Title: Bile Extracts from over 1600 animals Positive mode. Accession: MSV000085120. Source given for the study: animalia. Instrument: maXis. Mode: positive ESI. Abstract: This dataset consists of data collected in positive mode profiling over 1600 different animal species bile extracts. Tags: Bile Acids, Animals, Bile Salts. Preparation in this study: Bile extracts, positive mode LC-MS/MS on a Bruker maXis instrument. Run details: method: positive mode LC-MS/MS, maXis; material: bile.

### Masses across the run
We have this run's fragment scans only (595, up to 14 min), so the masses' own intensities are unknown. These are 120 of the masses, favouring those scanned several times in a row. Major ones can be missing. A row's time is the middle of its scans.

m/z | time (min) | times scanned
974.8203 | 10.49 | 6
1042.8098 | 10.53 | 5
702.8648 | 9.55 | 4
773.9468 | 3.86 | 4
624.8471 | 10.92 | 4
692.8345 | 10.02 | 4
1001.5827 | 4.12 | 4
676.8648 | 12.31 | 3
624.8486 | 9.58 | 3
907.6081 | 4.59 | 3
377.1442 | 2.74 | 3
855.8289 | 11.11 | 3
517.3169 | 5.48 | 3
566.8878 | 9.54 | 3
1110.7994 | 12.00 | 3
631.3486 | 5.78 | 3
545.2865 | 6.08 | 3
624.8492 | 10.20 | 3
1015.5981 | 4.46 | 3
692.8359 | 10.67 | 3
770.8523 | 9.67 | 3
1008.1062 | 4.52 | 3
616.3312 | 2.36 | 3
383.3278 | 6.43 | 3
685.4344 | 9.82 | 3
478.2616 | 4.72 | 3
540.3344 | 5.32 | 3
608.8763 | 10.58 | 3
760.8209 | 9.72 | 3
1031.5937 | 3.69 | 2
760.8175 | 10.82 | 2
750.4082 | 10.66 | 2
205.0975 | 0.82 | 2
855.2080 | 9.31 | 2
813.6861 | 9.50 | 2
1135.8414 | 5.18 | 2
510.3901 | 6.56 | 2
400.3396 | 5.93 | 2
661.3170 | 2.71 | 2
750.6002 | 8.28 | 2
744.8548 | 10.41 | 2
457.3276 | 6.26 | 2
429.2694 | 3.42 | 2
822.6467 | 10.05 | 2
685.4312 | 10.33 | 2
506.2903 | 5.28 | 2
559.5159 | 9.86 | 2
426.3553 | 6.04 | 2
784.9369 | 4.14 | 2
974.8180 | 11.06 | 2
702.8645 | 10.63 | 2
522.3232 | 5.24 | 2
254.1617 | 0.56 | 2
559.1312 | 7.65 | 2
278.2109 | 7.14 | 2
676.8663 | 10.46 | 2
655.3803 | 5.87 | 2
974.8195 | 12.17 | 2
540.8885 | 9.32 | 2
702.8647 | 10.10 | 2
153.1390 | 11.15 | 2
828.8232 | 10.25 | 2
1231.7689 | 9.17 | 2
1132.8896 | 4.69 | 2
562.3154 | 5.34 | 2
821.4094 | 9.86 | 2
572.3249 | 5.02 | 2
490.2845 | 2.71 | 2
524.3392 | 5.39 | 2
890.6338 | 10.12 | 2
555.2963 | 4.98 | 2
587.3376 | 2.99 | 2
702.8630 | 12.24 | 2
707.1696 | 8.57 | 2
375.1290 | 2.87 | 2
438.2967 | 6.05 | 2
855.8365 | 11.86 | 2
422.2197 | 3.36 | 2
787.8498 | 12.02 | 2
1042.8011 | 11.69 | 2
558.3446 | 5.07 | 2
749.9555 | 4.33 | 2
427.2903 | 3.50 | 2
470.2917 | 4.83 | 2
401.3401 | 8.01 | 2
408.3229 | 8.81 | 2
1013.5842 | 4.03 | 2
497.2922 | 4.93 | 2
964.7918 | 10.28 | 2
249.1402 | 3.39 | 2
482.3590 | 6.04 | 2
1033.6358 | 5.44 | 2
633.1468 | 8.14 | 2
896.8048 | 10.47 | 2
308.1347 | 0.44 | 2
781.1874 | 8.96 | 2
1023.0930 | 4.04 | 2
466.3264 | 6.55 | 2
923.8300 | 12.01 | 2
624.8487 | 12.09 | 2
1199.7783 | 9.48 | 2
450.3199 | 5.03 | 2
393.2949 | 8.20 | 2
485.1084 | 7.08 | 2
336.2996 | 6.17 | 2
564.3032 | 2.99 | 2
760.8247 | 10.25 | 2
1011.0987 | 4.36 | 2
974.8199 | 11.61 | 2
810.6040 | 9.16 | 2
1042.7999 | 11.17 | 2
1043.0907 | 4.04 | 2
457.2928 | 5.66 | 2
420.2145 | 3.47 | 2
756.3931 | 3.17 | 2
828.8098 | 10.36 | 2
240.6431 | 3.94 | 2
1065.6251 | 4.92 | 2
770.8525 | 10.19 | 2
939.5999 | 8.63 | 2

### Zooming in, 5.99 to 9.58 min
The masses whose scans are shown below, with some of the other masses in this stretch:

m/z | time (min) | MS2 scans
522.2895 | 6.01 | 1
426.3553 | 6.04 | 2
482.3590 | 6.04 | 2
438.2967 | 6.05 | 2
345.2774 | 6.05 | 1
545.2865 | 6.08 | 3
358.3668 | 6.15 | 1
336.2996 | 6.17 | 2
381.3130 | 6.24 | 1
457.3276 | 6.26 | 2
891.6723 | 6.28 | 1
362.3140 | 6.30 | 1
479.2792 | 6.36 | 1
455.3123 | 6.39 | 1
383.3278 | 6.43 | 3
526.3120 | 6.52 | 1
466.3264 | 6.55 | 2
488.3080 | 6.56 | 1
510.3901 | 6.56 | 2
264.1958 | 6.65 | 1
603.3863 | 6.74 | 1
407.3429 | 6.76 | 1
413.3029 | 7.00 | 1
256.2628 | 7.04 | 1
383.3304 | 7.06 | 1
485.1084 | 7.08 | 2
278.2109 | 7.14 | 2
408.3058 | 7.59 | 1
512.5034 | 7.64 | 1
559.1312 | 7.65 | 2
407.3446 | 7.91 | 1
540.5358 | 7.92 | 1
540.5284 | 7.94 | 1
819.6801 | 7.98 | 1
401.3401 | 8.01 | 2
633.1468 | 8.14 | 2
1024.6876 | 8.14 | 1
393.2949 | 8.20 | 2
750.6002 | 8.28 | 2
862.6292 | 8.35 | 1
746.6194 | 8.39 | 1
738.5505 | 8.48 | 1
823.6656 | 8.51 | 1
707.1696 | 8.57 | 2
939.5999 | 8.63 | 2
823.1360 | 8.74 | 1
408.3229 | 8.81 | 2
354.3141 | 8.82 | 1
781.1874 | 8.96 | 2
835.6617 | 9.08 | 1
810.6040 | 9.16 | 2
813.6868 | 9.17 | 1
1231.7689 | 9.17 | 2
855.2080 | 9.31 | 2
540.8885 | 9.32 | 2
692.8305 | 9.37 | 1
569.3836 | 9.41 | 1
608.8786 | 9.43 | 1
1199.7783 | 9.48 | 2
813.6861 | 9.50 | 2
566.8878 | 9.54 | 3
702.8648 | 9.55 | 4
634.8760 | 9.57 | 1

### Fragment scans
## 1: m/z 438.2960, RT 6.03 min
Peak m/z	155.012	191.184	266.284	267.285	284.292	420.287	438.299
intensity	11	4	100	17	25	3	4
Probably LPE O-16:1, C21H44NO6P, as [M+H]+. This scan alone may not settle the call.
Peak assignments:
- m/z 438.299 precursor
- m/z 266.284 C18H36N+

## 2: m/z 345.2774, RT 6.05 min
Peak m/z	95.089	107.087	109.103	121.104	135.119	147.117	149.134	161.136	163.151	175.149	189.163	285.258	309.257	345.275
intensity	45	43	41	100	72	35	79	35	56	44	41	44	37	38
Composition C23H37O2+; not identified further. Much of the strong signal is not assigned to this ion.

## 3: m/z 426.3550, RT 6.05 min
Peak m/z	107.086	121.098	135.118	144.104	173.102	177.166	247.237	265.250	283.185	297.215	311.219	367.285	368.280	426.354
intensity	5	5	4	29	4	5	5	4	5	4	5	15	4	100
Neutral losses: C3H9N to 367.285. Fragments with one fitting formula: 107.086 C8H11+. No formula scored well. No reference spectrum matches.

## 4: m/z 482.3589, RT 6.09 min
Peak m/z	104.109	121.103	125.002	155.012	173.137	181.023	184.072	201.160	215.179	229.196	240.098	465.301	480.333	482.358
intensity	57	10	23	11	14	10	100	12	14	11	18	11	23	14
Composition C24H53NO6P+; not identified further. This scan alone may not settle the call.

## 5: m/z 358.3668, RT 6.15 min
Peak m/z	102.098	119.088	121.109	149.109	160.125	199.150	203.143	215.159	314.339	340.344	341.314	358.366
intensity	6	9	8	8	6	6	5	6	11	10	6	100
Composition C22H48NO2+; not identified further. This scan alone may not settle the call.

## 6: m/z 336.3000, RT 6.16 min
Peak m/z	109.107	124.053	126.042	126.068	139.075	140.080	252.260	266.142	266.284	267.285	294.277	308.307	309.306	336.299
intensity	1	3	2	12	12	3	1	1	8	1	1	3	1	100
Ion formula probably C20H38N3O+. This scan alone may not settle the call.
Peak assignments:
- m/z 336.299 precursor
- m/z 308.307 C19H38N3+
- m/z 266.284 C18H36N+
- m/z 139.075 C6H9N3O+•
- m/z 126.068 C5H8N3O+

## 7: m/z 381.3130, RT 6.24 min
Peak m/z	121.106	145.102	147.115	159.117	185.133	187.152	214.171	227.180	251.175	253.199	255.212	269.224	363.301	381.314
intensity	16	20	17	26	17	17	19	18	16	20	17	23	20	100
Fragments with one fitting formula: 159.117 C12H15+, 145.102 C11H13+. Candidate ion formulas, none certain: C22H41N2O3+, score 0.10. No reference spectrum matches.

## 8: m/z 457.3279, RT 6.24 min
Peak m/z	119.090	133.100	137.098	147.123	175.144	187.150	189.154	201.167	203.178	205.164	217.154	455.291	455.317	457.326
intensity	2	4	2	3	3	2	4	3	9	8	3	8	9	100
Fragments with one fitting formula: 147.123 C5H15N4O+. No formula scored well. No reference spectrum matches.

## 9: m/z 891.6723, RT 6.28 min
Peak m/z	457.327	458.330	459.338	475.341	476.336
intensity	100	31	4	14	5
Ion formula probably C54H92NaO8+. Likely class: Steroids and steroid derivatives.
Peak assignments:
- m/z 457.327 C27H46NaO4+

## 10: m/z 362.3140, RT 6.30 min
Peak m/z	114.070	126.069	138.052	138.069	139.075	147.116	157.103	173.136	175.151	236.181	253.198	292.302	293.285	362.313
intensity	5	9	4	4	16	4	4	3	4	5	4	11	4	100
Ion formula probably C20H41N3NaO+. This ion alone may not settle the call.

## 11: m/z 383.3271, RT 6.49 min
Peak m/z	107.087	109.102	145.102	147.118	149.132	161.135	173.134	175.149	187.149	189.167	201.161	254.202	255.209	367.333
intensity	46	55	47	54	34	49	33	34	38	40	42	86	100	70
Fragments with one fitting formula: 147.118 C11H15+, 145.102 C11H13+, 109.102 C8H13+. Candidate ion formulas, none certain: C22H43N2O3+, score 0.22. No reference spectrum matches.

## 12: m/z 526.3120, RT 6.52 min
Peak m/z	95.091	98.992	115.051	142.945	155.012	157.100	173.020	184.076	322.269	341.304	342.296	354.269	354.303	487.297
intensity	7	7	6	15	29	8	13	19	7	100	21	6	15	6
Probably LPS 18:0, C24H48NO9P, as [M+H]+.
Peak assignments:
- m/z 354.303 C21H40NO3+
- m/z 341.304 C21H41O3+
- m/z 184.076 C12H10NO+

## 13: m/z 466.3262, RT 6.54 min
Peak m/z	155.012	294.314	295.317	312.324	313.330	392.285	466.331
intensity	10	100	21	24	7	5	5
Composition C23H49NO6P+; not identified further. This scan alone may not settle the call.

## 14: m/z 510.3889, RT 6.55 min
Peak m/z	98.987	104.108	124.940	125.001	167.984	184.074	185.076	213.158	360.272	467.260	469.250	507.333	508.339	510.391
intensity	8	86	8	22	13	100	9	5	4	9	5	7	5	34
Probably LPC O-18:0, C26H56NO6P, as [M+H]+.
Peak assignments:
- m/z 510.391 precursor
- m/z 184.074 C5H15NO4P+
- m/z 125.001 C2H6O4P+
- m/z 104.108 C5H14NO+

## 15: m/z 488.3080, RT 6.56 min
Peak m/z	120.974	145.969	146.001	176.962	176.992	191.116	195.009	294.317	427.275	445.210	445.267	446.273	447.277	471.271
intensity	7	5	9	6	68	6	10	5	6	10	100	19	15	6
A weak lead: LPE O-18:1, C23H48NO6P, [M+Na]+.
Peak assignments:
- m/z 445.267 C21H43NaO6P+
- m/z 294.317 C20H40N+
- m/z 176.992 C3H7NaO5P+
- m/z 146.001 C4H5NO3P+

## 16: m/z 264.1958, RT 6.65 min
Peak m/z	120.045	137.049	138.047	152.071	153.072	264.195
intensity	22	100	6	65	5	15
Likely formula C16H25NO2 ([M+H]+, ion C16H26NO2+).

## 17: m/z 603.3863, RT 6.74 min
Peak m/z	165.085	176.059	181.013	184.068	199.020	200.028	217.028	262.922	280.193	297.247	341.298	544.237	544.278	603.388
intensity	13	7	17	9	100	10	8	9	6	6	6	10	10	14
Ion formula probably C33H56NaO8+.

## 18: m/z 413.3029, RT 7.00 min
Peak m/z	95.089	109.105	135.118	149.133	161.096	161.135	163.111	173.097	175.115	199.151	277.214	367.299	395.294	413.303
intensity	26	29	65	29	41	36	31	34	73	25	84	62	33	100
Composition C27H41O3+; not identified further.

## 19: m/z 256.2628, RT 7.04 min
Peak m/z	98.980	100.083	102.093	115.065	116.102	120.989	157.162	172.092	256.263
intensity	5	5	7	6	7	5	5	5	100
Ion formula probably C16H34NO+.

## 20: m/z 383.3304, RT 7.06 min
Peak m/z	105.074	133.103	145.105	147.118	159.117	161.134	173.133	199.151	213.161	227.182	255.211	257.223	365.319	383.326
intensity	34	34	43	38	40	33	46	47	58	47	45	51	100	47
Ion formula probably C27H43O+. This scan alone may not settle the call.

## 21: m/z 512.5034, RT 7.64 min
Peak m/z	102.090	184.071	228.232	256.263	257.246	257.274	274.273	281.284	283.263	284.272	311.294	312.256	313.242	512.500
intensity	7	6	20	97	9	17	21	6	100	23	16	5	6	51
Candidate ion formulas, none certain: C32H66NO3+, score 0.88. Top candidate: [M+H]+ of C32H65NO3. Assuming C32H66NO3+: fragments: 311.294 C20H39O2+, 283.263 C18H35O2+, 281.284 C19H37O+, 274.273 C16H36NO2+, 257.246 C16H33O2+, 256.263 C16H34NO+, 228.232 C14H30NO+. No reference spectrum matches.

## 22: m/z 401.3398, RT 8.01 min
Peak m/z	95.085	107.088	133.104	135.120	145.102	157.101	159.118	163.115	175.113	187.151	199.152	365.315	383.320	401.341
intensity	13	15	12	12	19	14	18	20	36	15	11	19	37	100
Composition C27H45O2+; not identified further.

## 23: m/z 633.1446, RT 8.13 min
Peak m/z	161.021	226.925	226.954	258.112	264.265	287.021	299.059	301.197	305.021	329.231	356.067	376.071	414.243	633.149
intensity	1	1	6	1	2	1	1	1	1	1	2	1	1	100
Likely siloxane background ion. This scan alone may not settle the call.

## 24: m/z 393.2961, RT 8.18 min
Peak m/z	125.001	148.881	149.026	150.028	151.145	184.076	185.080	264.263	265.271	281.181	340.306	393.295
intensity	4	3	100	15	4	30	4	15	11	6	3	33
Ion formula probably C22H42NaO4+. This scan alone may not settle the call. Much of the strong signal is not assigned to this ion.

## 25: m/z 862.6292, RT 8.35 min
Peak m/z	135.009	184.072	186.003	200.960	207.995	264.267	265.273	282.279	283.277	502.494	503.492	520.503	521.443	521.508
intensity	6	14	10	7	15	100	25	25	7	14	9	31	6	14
Ion formula probably C46H88NO13+.

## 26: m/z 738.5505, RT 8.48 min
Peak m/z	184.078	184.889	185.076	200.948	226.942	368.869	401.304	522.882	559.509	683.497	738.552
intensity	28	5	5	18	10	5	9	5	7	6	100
Ion formula probably C40H77NNaO9+. This ion alone may not settle the call.

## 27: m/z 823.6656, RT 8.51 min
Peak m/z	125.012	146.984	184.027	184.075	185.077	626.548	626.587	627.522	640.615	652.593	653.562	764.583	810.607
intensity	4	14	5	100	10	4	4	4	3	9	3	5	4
Likely formula C48H91N2O6P ([M+H]+, ion C48H92N2O6P+). Likely class: Sphingolipids.
Peak assignments:
- m/z 184.075 C12H10NO+
- m/z 146.984 C4H4O4P+

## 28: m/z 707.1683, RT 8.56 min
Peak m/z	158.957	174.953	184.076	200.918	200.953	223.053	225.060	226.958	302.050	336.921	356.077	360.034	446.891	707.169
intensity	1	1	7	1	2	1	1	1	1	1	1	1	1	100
Likely siloxane background ion. This scan alone may not settle the call.

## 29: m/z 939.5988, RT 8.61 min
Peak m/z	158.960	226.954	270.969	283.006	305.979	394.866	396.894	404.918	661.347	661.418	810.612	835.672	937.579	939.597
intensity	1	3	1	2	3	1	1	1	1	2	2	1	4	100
Ion formula probably C49H89NaO13P+. This scan alone may not settle the call.

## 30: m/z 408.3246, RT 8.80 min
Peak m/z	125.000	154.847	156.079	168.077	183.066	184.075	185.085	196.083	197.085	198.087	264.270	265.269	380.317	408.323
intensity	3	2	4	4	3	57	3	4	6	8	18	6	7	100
Candidate ion formulas, none certain: C21H47NO4P+, score 0.17. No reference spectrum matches.

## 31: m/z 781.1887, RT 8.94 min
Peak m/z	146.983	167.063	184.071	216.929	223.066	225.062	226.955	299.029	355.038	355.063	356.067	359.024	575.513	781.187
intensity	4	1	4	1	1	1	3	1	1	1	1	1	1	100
Likely siloxane background ion. This scan alone may not settle the call.

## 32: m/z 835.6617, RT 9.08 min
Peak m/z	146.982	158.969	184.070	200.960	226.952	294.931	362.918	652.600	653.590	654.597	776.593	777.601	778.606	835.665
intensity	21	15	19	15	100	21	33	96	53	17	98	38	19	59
Ion formula probably C47H93N2NaO6P+.
Peak assignments:
- m/z 835.665 precursor
- m/z 776.593 C44H84NNaO6P+
- m/z 146.982 C2H5NaO4P+

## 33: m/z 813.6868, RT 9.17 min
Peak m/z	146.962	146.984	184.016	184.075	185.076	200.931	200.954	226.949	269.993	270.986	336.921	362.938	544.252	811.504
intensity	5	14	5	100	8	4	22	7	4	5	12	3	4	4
A weak lead: SM 42:2;O2, C47H93N2O6P, [M+H]+.
Peak assignments:
- m/z 184.075 C12H10NO+
- m/z 184.016 C7H7NO3P+
- m/z 146.984 C4H4O4P+

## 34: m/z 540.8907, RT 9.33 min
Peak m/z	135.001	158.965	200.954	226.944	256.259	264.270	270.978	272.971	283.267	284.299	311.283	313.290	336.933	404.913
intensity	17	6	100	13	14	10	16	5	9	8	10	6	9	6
Likely inorganic or metal-containing ion.

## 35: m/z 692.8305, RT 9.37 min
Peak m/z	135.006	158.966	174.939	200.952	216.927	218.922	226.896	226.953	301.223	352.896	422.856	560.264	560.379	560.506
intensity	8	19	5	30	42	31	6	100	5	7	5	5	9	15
Likely inorganic or metal-containing ion.

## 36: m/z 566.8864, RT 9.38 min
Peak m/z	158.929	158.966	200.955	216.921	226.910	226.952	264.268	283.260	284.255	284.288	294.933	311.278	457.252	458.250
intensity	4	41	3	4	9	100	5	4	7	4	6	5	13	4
Likely salt cluster ion.

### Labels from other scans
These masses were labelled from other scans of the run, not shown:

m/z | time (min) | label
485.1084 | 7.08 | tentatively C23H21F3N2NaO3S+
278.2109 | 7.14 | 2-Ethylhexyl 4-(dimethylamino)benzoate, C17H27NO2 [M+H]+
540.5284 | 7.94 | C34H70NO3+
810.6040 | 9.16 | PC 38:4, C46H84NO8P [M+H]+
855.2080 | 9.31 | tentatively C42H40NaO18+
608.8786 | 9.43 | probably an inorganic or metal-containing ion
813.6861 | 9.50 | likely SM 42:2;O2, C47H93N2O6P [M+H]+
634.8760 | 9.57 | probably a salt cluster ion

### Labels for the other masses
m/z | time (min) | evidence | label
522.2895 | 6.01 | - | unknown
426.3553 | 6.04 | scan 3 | unknown
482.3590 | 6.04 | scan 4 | probably C24H53NO6P+
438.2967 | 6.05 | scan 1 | likely LPE O-16:1, C21H44NO6P [M+H]+
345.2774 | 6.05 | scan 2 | probably C23H37O2+ (the spectrum may be mixed)
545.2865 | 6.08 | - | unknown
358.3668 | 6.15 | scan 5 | probably C22H48NO2+
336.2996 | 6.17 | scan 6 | tentatively C20H38N3O+
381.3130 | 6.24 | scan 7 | unknown
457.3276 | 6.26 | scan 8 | unknown
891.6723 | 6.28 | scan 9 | tentatively C54H92NaO8+
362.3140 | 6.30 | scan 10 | tentatively C20H41N3NaO+
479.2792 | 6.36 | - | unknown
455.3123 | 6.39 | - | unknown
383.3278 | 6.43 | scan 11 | unknown
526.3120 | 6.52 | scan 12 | likely LPS 18:0, C24H48NO9P [M+H]+
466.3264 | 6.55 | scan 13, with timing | probably [M+H]+ of the molecule that gives 488.3080 (tentatively LPE O-18:1)
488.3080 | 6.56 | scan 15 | tentatively LPE O-18:1, C23H48NO6P [M+Na]+
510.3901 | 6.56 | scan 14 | likely LPC O-18:0, C26H56NO6P [M+H]+
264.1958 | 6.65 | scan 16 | probably C16H25NO2 [M+H]+
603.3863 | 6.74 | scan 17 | tentatively C33H56NaO8+
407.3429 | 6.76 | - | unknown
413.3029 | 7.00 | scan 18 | probably C27H41O3+
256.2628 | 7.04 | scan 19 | tentatively C16H34NO+
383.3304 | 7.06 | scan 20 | tentatively C27H43O+
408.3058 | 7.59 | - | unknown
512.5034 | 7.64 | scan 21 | unknown
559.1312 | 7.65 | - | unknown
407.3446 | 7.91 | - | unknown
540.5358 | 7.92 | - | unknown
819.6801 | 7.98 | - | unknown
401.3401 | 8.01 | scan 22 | probably C27H45O2+
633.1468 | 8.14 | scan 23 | probably a siloxane background ion
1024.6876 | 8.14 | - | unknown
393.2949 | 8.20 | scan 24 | tentatively C22H42NaO4+ (the spectrum may be mixed)
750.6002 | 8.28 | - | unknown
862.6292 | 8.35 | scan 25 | tentatively C46H88NO13+
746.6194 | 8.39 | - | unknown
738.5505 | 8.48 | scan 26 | tentatively C40H77NNaO9+
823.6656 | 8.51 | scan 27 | probably C48H91N2O6P [M+H]+
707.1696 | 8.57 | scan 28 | probably a siloxane background ion
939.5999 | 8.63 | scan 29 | tentatively C49H89NaO13P+
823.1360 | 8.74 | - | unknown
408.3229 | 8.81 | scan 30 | unknown
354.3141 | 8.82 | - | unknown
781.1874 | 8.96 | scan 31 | probably a siloxane background ion
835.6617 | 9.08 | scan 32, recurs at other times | tentatively C47H93N2NaO6P+ (perhaps background, or a peak's tail)
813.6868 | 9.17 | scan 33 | tentatively SM 42:2;O2, C47H93N2O6P [M+H]+
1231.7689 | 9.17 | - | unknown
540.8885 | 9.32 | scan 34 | probably an inorganic or metal-containing ion
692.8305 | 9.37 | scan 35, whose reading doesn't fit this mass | unknown
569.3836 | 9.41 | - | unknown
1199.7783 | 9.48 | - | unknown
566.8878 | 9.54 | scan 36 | probably a salt cluster ion
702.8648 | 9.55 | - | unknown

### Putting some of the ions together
- At 6.56 min, 2 masses probably come from one molecule, tentatively LPE O-18:1 (C23H48NO6P): 488.3080 [M+Na]+ and 466.3264 [M+H]+.